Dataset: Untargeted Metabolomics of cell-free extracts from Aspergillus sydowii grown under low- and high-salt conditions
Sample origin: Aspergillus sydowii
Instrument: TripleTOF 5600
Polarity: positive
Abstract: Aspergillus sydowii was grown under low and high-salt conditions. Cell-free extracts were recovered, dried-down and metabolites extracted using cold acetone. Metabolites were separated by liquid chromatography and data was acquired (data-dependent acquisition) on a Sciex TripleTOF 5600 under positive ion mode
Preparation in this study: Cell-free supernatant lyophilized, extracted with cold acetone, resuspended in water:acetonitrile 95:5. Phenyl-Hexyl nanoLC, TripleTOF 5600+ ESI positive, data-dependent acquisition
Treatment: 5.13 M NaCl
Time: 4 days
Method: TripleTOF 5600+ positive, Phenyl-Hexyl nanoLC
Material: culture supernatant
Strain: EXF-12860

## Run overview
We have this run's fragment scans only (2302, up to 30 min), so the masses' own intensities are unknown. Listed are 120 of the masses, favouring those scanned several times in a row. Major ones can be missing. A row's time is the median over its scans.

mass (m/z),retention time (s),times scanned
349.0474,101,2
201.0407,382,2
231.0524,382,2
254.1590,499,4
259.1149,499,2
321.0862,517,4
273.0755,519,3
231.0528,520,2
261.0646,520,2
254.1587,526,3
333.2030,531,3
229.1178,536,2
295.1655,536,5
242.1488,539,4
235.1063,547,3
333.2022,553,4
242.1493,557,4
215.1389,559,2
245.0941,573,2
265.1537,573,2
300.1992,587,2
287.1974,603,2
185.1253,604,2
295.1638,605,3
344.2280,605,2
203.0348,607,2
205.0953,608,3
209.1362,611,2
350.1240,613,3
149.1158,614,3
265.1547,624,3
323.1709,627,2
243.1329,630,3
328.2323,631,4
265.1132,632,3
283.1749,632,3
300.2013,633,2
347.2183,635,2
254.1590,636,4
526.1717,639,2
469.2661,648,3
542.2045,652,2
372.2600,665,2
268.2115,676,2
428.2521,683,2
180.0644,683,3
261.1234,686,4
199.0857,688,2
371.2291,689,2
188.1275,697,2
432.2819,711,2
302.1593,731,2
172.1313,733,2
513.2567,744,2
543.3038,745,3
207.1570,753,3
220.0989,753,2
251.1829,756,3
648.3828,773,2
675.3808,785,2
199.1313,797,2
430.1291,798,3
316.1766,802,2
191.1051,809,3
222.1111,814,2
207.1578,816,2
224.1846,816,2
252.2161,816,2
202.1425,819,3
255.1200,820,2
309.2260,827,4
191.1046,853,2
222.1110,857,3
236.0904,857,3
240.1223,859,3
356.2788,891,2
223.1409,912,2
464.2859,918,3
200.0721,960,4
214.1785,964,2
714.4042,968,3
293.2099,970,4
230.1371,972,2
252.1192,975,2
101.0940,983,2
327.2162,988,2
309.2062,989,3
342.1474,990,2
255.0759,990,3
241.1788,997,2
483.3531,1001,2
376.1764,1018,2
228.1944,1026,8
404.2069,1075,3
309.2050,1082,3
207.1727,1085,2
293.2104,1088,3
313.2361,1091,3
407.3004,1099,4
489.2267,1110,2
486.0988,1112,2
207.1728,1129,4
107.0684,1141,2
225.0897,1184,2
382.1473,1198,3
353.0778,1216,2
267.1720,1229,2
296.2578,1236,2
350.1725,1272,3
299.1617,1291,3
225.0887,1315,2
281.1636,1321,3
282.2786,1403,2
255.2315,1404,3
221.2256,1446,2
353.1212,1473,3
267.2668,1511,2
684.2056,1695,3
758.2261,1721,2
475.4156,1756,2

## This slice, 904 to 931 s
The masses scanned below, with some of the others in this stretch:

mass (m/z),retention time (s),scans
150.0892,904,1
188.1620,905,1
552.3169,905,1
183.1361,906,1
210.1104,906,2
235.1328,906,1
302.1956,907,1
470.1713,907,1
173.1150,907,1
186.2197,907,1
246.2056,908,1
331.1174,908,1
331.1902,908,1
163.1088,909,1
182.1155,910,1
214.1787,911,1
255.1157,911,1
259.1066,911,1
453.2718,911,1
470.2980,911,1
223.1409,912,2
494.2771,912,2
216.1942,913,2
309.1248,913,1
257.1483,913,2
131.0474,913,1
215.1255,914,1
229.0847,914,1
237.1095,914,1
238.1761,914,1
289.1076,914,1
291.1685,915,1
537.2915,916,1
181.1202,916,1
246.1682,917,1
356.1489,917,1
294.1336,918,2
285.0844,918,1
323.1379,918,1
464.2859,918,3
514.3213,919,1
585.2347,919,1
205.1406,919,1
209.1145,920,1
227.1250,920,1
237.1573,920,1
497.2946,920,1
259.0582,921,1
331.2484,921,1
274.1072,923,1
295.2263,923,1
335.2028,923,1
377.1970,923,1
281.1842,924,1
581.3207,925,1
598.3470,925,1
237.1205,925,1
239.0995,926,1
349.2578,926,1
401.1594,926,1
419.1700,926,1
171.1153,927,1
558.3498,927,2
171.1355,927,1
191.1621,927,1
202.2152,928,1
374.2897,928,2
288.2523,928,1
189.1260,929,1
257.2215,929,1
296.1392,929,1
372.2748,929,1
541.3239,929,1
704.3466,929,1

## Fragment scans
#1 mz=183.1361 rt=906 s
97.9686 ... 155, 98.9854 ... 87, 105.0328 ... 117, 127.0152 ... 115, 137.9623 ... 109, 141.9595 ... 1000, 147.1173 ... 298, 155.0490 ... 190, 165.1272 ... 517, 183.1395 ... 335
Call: Ion C11H19O2+, likely [M+H]+ of C11H18O2; structure open.

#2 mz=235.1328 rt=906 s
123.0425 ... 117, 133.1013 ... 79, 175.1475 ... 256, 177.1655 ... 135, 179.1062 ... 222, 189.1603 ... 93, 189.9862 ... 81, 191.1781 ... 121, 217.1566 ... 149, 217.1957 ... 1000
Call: Tentative composition C14H19O3+. This spectrum alone may not be enough to confirm it.

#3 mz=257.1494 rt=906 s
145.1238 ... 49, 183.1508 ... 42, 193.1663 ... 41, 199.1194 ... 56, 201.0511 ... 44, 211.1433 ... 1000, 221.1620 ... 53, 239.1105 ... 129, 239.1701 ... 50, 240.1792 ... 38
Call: Tentative composition C12H21N2O4+. This ion alone may not settle the call.
Annotated peaks:
- 145.1238: C8H17O2+
- 183.1508: C10H19N2O+ loss of C2H2O3
- 211.1433: C11H19N2O2+ loss of CH2O2

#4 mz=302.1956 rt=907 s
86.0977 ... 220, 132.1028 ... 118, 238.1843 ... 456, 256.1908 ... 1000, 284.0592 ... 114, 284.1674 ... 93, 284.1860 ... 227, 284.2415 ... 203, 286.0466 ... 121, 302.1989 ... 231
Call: Ion C15H28NO5+, likely [M+H]+ of C15H27NO5; structure open.
Annotated peaks:
- 86.0977: C5H12N+
- 132.1028: C6H14NO2+
- 256.1908: C14H26NO3+ loss of CH2O2
- 284.1860: C15H26NO4+ loss of H2O
- 302.1989: C15H28NO5+ precursor

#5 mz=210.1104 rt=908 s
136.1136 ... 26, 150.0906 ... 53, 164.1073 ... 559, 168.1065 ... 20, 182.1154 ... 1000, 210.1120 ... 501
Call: The ion is C11H16NO3+.

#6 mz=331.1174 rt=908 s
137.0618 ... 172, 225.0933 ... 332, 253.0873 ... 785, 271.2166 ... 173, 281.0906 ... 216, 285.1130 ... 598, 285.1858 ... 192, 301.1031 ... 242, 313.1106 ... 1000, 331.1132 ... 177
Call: Ion C18H19O6+, likely [M+H]+ of C18H18O6; structure open.
Annotated peaks:
- 137.0618: C8H9O2+
- 225.0933: C15H13O2+
- 253.0873: C16H13O3+ loss of C2H6O3
- 285.1130: C17H17O4+ loss of CH2O2
- 313.1106: C18H17O5+ loss of H2O

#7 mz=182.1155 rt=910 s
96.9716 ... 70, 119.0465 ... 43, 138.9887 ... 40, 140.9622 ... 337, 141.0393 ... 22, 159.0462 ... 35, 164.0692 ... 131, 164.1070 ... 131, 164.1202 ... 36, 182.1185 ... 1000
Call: Tentative composition C10H16NO2+.

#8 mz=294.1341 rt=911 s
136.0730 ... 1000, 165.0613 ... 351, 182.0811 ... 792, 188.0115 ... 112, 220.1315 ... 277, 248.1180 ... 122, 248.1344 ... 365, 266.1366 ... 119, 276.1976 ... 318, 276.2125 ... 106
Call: Ion C15H20NO5+, likely [M+H]+ of C15H19NO5; structure open.
Annotated peaks:
- 182.0811: C9H12NO3+
- 266.1366: C14H20NO4+ loss of CO

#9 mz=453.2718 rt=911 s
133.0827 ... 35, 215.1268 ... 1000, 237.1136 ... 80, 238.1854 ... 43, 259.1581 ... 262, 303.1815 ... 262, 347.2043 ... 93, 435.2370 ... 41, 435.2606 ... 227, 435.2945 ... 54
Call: Ion C21H41O10+, likely [M+H]+ of C21H40O10; structure open.
Candidates for C21H40O10 [M+H]+, with the chance of each:
- O=C(CCCCCCCC(=O)OCCOCCOCCO)OCCOCCOCCO (in silico) (0.09)
- O=C(O)CCCCCCCC(=O)OCCOCCOCCOCCOCCOCCO (in silico) (0.04)
- none of these (0.87)
Annotated peaks:
- 215.1268: C11H19O4+
- 237.1136: C13H17O4+
- 303.1815: C15H27O6+
- 347.2043: C17H31O7+
- 435.2606: C21H39O9+ loss of H2O

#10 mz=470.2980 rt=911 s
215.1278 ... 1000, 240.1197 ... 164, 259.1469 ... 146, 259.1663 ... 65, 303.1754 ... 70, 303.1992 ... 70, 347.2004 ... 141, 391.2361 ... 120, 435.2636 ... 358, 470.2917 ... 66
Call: Elutes with scan 9, and together they fit one molecule, C21H40O10, as [M+H]+ there and [M+NH4]+ here. The ion is then C21H44NO10+.
Candidates for C21H40O10 [M+NH4]+, with the chance of each:
- O=C(O)CCCCCCCC(=O)OCCOCCOCCOCCOCCOCCO (in silico) (0.21)
- none of these (0.79)
Annotated peaks:
- 215.1278: C11H19O4+
- 391.2361: C19H35O8+
- 435.2636: C21H39O9+ loss of H2O + NH3
- 470.2917: C21H44NO10+ precursor

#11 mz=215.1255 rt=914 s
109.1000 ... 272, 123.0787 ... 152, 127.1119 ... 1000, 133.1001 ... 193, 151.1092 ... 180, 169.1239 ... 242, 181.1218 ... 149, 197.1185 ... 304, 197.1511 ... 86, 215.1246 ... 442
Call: Tentative composition C11H19O4+.
Annotated peaks:
- 109.1000: C8H13+
- 127.1119: C8H15O+ loss of C3H4O3
- 133.1001: C10H13+
- 169.1239: C10H17O2+ loss of CH2O2
- 197.1185: C11H17O3+ loss of H2O

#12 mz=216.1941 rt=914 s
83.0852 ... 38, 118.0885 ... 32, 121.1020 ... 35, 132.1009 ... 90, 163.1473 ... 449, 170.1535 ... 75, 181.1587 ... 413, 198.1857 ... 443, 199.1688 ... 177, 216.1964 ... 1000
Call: Ion C12H26NO2+, likely [M+H]+ of C12H25NO2; structure open.
Candidates for C12H25NO2 [M+H]+, with the chance of each:
- 12-hydroxydodecanamide, NC(=O)CCCCCCCCCCCO (0.16)
- 12-Aminododecanoic acid, NCCCCCCCCCCCC(=O)O (0.04)
- none of these (0.80)
Annotated peaks:
- 83.0852: C6H11+
- 121.1020: C9H13+
- 132.1009: C6H14NO2+ loss of C6H12
- 163.1473: C12H19+ loss of 2 H2O + NH3
- 170.1535: C10H20NO+ loss of C2H6O
- 181.1587: C12H21O+ loss of H2O + NH3
- 198.1857: C12H24NO+ loss of H2O
- 199.1688: C12H23O2+ loss of NH3
- 216.1964: C12H26NO2+ precursor

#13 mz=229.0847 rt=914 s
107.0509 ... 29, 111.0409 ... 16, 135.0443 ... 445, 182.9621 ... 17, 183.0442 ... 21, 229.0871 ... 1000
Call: Ion C14H13O3+, likely [M+H]+ of C14H12O3; structure open.
Annotated peaks:
- 107.0509: C7H7O+
- 135.0443: C8H7O2+ loss of C6H6O
- 183.0442: C12H7O2+ loss of C2H6O
- 229.0871: C14H13O3+ precursor

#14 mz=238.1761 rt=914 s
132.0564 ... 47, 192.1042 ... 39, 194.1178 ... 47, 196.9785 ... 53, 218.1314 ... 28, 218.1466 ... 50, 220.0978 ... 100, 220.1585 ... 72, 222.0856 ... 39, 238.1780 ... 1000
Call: Comes out with scan 12, and together they fit one molecule, C12H25NO2, as [M+H]+ there and [M+Na]+ here. The ion is then C12H25NNaO2+.

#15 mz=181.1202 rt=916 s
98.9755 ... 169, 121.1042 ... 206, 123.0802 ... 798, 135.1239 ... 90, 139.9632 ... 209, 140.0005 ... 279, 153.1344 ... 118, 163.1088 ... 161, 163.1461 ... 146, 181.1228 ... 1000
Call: Tentative composition C11H17O2+. May be an in-source fragment.

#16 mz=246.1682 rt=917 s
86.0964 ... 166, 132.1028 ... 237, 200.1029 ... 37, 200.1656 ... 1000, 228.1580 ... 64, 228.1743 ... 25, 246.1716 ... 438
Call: The ion is C12H24NO4+. Likely class: Carboxylic acids and derivatives.
Annotated peaks:
- 86.0964: C5H12N+
- 132.1028: C6H14NO2+
- 200.1656: C11H22NO2+ loss of CH2O2
- 228.1580: C12H22NO3+ loss of H2O
- 246.1716: C12H24NO4+ precursor

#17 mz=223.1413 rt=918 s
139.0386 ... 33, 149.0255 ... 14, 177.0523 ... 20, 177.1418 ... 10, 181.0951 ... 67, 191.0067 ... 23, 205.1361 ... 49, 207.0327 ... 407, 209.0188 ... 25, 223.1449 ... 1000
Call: Likely siloxane background ion.

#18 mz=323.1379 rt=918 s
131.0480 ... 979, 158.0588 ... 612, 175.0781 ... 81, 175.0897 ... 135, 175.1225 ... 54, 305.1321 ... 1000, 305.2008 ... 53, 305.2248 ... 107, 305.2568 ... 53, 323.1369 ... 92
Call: [M+H]+ of C19H18N2O3; best candidate, uncertain: O=C(C=Cc1ccccc1)NCCC1(O)C(=O)Nc2ccccc21.
Candidates for C19H18N2O3 [M+H]+, with the chance of each:
- O=C(C=Cc1ccccc1)NCCC1(O)C(=O)Nc2ccccc21 (0.66)
- none of these (0.34)
Annotated peaks:
- 131.0480: C9H7O+
- 158.0588: C10H8NO+
- 175.1225: C11H15N2+
- 305.1321: C19H17N2O2+ loss of H2O
- 323.1369: C19H19N2O3+ precursor

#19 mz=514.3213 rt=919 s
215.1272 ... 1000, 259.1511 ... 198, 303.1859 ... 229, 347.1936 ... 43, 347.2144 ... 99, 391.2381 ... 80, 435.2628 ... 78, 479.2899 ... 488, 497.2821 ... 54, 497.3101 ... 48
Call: Ion C23H48NO11+, likely [M+NH4]+ of C23H44O11; structure open.
Candidates for C23H44O11 [M+NH4]+, with the chance of each:
- O=C(O)CCCCCCCC(=O)OCCOCCOCCOCCOCCOCCOCCO (in silico) (0.15)
- O=C(CCCCCCCC(=O)OCCOCCOCCOCCO)OCCOCCOCCO (in silico) (0.07)
- none of these (0.78)
Annotated peaks:
- 215.1272: C11H19O4+
- 259.1511: C20H19+
- 435.2628: C21H39O9+
- 479.2899: C23H43O10+ loss of H2O + NH3

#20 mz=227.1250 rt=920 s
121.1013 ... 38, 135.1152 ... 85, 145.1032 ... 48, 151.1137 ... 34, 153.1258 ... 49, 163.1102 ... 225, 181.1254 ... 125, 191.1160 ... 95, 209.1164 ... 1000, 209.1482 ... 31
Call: Ion C12H19O4+, likely [M+H]+ of C12H18O4; structure open.
Annotated peaks:
- 135.1152: C10H15+ loss of C2H4O4
- 145.1032: C11H13+
- 153.1258: C10H17O+ loss of C2H2O3
- 163.1102: C11H15O+ loss of CH2O2 + H2O
- 209.1164: C12H17O3+ loss of H2O

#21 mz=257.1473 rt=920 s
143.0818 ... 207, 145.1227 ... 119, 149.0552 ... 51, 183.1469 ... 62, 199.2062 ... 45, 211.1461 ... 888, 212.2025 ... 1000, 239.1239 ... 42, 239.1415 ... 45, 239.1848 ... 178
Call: Tentative composition C12H21N2O4+. This scan alone may not settle the call.
Annotated peaks:
- 143.0818: C6H11N2O2+
- 145.1227: C8H17O2+
- 149.0552: C4H9N2O4+
- 211.1461: C11H19N2O2+ loss of CH2O2
- 239.1415: C12H19N2O3+ loss of H2O

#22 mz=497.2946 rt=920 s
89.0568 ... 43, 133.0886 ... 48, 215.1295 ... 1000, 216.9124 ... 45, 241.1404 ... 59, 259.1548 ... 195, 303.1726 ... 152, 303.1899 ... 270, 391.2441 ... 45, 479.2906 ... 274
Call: Appears at about the same time as scan 19, and the two masses fit one molecule, C23H44O11, as [M+NH4]+ there and [M+H]+ here. So this ion is probably C23H45O11+.
Candidates for C23H44O11 [M+H]+, with the chance of each:
- O=C(O)CCCCCCCC(=O)OCCOCCOCCOCCOCCOCCOCCO (in silico) (0.17)
- none of these (0.83)
Annotated peaks:
- 215.1295: C11H19O4+
- 259.1548: C13H23O5+
- 479.2906: C23H43O10+ loss of H2O

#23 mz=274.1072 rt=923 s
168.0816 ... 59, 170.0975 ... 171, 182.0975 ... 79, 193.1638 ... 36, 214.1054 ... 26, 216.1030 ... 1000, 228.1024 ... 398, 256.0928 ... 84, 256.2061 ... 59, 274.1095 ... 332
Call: Ion C15H16NO4+, likely [M+H]+ of C15H15NO4; structure open.
Candidates for C15H15NO4 [M+H]+, with the chance of each:
- O=C(CO)c1cccn1C(Cc1ccccc1)C(=O)O (in silico) (0.13)
- none of these (0.87)
Annotated peaks:
- 168.0816: C12H10N+
- 170.0975: C12H12N+
- 182.0975: C13H12N+ loss of C2H4O4
- 216.1030: C13H14NO2+ loss of C2H2O2
- 228.1024: C14H14NO2+ loss of CH2O2
- 274.1095: C15H16NO4+ precursor

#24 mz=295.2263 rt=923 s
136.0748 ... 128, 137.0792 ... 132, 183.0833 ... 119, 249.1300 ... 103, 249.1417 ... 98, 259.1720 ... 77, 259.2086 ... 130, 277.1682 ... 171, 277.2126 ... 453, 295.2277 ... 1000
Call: Tentative composition C18H31O3+.

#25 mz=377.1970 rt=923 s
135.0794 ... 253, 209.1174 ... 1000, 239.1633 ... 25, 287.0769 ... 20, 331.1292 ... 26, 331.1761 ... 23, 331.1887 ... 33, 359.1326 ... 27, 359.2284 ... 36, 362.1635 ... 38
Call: Likely Bisphenol A bis(2,3-dihydroxypropyl) ether, CC(C)(c1ccc(OCC(O)CO)cc1)c1ccc(OCC(O)CO)cc1 (C21H28O6, [M+H]+).
Candidates for C21H28O6 [M+H]+, with the chance of each:
- Bisphenol A bis(2,3-dihydroxypropyl) ether, CC(C)(c1ccc(OCC(O)CO)cc1)c1ccc(OCC(O)CO)cc1 (0.78)
- none of these (0.22)
Annotated peaks:
- 135.0794: C9H11O+
- 209.1174: C12H17O3+ (*C(C)(C)c1ccc(OCC(O)CO)cc1)

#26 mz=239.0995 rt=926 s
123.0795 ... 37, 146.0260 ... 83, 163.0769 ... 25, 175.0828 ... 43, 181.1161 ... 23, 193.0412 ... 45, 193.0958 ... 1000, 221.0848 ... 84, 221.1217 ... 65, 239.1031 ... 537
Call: Tentative composition C11H15N2O4+.
Candidates for C11H14N2O4 [M+H]+, with the chance of each:
- CC(C)C(NC(=O)c1ccc[nH]c1=O)C(=O)O (0.35)
- none of these (0.65)
Annotated peaks:
- 193.0958: C10H13N2O2+ loss of CH2O2
- 239.1031: C11H15N2O4+ precursor

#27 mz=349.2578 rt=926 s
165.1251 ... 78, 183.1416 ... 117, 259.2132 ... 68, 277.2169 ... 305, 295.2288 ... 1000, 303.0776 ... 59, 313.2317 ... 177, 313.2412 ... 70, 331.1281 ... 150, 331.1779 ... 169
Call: Tentative composition C18H37O6+.
Candidates for C18H36O6 [M+H]+, with the chance of each:
- 9,10,12,13-Tetrahydroxyoctadecanoic acid, CCCCCC(O)C(O)CC(O)C(O)CCCCCCCC(=O)O (0.15)
- none of these (0.85)
Annotated peaks:
- 277.2169: C18H29O2+
- 295.2288: C18H31O3+ loss of 3 H2O
- 313.2412: C18H33O4+ loss of 2 H2O

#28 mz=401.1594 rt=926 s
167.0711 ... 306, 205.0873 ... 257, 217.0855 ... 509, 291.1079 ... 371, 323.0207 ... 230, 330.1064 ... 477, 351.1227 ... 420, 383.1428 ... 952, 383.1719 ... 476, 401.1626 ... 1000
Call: Tentative composition C22H25O7+.

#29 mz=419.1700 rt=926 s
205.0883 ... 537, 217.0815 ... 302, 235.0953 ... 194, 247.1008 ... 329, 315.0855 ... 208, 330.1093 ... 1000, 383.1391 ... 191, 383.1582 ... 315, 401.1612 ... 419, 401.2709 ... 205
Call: Likely syringaresinol, COc1cc(C2OCC3C(c4cc(OC)c(O)c(OC)c4)OCC23)cc(OC)c1O or a close isomer (C22H26O8, [M+H]+).
Candidates for C22H26O8 [M+H]+, with the chance of each:
- syringaresinol, COc1cc(C2OCC3C(c4cc(OC)c(O)c(OC)c4)OCC23)cc(OC)c1O (0.26)
- none of these (0.74)
Annotated peaks:
- 205.0883: C12H13O3+
- 235.0953: C13H15O4+
- 315.0855: C17H15O6+
- 401.1612: C22H25O7+ loss of H2O

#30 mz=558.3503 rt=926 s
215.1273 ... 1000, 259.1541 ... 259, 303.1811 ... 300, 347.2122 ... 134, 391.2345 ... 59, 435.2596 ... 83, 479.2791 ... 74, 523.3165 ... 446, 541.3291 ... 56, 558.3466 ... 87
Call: Ion C25H52NO12+, likely [M+NH4]+ of C25H48O12; structure open.
Candidates for C25H48O12 [M+NH4]+, with the chance of each:
- O=C(O)CCCCCCCC(=O)OCCOCCOCCOCCOCCOCCOCCOCCO (in silico) (0.13)
- O=C(CCCCCCCC(=O)OCCOCCOCCOCCO)OCCOCCOCCOCCO (in silico) (0.09)
- none of these (0.78)
Annotated peaks:
- 215.1273: C11H19O4+
- 259.1541: C13H23O5+
- 303.1811: C15H27O6+
- 523.3165: C25H47O11+ loss of H2O + NH3
- 541.3291: C25H49O12+ loss of NH3
- 558.3466: C25H52NO12+ precursor

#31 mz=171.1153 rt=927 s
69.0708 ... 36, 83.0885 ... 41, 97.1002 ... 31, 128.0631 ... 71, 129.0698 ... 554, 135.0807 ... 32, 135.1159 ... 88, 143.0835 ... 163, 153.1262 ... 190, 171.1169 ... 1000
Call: The ion is C13H15+.
Annotated peaks:
- 69.0708: C5H9+
- 129.0698: C10H9+ loss of C3H6
- 171.1169: C13H15+ precursor

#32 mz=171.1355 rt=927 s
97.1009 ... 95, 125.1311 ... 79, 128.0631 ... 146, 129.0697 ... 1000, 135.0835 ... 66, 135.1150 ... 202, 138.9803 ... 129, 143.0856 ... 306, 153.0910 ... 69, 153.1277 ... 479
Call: Ion C10H19O2+, likely [M+H]+ of C10H18O2; structure open.

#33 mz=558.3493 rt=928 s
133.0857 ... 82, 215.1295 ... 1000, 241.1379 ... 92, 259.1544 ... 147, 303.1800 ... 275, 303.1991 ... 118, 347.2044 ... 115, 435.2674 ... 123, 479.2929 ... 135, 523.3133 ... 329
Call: Ion C25H52NO12+, likely [M+NH4]+ of C25H48O12; structure open. This scan alone may not settle the call.
Candidates for C25H48O12 [M+NH4]+, with the chance of each:
- O=C(O)CCCCCCCC(=O)OCCOCCOCCOCCOCCOCCOCCOCCO (in silico) (0.11)
- O=C(CCCCCCCC(=O)OCCOCCOCCOCCO)OCCOCCOCCOCCO (in silico) (0.08)
- none of these (0.81)
Annotated peaks:
- 133.0857: C6H13O3+
- 215.1295: C11H19O4+
- 259.1544: C13H23O5+
- 303.1800: C15H27O6+
- 523.3133: C25H47O11+ loss of H2O + NH3

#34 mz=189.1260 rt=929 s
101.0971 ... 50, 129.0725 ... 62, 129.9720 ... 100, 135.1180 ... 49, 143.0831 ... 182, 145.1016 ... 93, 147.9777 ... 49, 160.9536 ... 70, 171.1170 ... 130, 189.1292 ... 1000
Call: Tentative composition C13H17O+. This ion alone may not settle the call.

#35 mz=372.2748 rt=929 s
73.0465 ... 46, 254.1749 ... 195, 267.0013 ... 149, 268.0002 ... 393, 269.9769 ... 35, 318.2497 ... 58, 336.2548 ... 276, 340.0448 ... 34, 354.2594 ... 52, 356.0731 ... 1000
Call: Tentative composition C20H38NO5+. Some main peaks are unassigned, so the spectrum may be mixed.

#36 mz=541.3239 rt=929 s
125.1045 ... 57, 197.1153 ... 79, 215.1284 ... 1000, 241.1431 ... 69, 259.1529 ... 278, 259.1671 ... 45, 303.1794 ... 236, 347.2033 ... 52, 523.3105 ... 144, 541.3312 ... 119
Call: Comes out with scan 30, and the two masses fit one molecule, C25H48O12, as [M+NH4]+ there and [M+H]+ here. The ion is then C25H49O12+.
Candidates for C25H48O12 [M+H]+, with the chance of each:
- O=C(O)CCCCCCCC(=O)OCCOCCOCCOCCOCCOCCOCCOCCO (in silico) (0.19)
- none of these (0.81)
Annotated peaks:
- 197.1153: C11H17O3+
- 215.1284: C11H19O4+
- 241.1431: C13H21O4+
- 259.1529: C13H23O5+
- 259.1671: C17H23O2+
- 303.1794: C15H27O6+
- 347.2033: C17H31O7+
- 523.3105: C25H47O11+ loss of H2O

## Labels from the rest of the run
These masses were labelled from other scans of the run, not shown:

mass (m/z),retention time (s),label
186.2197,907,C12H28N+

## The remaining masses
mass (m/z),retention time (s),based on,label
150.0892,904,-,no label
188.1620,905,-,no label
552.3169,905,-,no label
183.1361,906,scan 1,probably C11H18O2 [M+H]+
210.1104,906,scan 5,probably C11H16NO3+
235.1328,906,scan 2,tentatively C14H19O3+
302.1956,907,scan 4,probably C15H27NO5 [M+H]+
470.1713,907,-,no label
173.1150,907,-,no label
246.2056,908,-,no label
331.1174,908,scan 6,probably C18H18O6 [M+H]+
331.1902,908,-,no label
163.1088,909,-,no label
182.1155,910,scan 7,tentatively C10H16NO2+
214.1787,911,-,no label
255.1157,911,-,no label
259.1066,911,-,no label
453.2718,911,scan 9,probably C21H40O10 [M+H]+
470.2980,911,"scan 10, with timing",probably [M+NH4]+ of the molecule that gives 453.2718 (C21H40O10)
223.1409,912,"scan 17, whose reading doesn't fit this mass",no label
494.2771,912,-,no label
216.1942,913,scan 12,probably C12H25NO2 [M+H]+
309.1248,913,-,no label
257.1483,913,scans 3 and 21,tentatively C12H21N2O4+
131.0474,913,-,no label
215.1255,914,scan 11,tentatively C11H19O4+
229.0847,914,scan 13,probably C14H12O3 [M+H]+
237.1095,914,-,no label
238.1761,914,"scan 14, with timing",probably [M+Na]+ of the molecule that gives 216.1942 (C12H25NO2)
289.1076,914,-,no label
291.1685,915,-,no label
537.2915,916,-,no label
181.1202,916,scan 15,tentatively C11H17O2+
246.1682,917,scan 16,C12H24NO4+
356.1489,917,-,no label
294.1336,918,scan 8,probably C15H19NO5 [M+H]+
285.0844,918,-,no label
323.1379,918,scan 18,"tentatively O=C(C=Cc1ccccc1)NCCC1(O)C(=O)Nc2ccccc21, C19H18N2O3 [M+H]+"
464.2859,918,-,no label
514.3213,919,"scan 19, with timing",probably [M+NH4]+ of the molecule that gives 497.2946 (C23H44O11)
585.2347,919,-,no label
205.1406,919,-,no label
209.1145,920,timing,probably [M+H-H2O]+ of the molecule that gives 227.1250 (C12H18O4)
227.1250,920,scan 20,probably C12H18O4 [M+H]+
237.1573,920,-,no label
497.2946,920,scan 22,probably C23H44O11 [M+H]+
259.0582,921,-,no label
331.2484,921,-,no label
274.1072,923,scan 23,probably C15H15NO4 [M+H]+
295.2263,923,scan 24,tentatively C18H31O3+
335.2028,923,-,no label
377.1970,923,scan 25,"likely Bisphenol A bis(2,3-dihydroxypropyl) ether, C21H28O6 [M+H]+, usually a lab contaminant"
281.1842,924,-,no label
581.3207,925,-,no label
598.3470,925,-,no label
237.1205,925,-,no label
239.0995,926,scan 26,tentatively C11H15N2O4+
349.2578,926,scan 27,tentatively C18H37O6+
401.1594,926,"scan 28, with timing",probably [M+H-H2O]+ of the molecule that gives 419.1700 (likely syringaresinol or an isomer)
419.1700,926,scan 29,"likely syringaresinol or an isomer, C22H26O8 [M+H]+"
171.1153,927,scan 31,C13H15+
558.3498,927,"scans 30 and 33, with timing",probably [M+NH4]+ of the molecule that gives 541.3239 (C25H48O12)
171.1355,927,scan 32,probably C10H18O2 [M+H]+
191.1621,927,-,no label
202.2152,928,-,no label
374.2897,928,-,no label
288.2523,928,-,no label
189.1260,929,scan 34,tentatively C13H17O+
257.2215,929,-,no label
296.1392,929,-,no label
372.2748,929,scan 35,tentatively C20H38NO5+ (the spectrum may be mixed)
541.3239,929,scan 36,probably C25H48O12 [M+H]+
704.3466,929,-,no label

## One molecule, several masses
- At 911 s, 2 masses probably come from one molecule, C21H40O10: 453.2718 [M+H]+ and 470.2980 [M+NH4]+.
- At 913 s, 2 masses probably come from one molecule, C12H25NO2: 216.1942 [M+H]+ and 238.1761 [M+Na]+.
- At 920 s, 2 masses probably come from one molecule, C12H18O4: 227.1250 [M+H]+ and 209.1145 [M+H-H2O]+.
- At 920 s, 2 masses probably come from one molecule, C23H44O11: 497.2946 [M+H]+ and 514.3213 [M+NH4]+.
- At 926 s, 2 masses probably come from one molecule, likely syringaresinol or an isomer (C22H26O8): 419.1700 [M+H]+ and 401.1594 [M+H-H2O]+.
- At 929 s, 2 masses probably come from one molecule, C25H48O12: 541.3239 [M+H]+ and 558.3498 [M+NH4]+.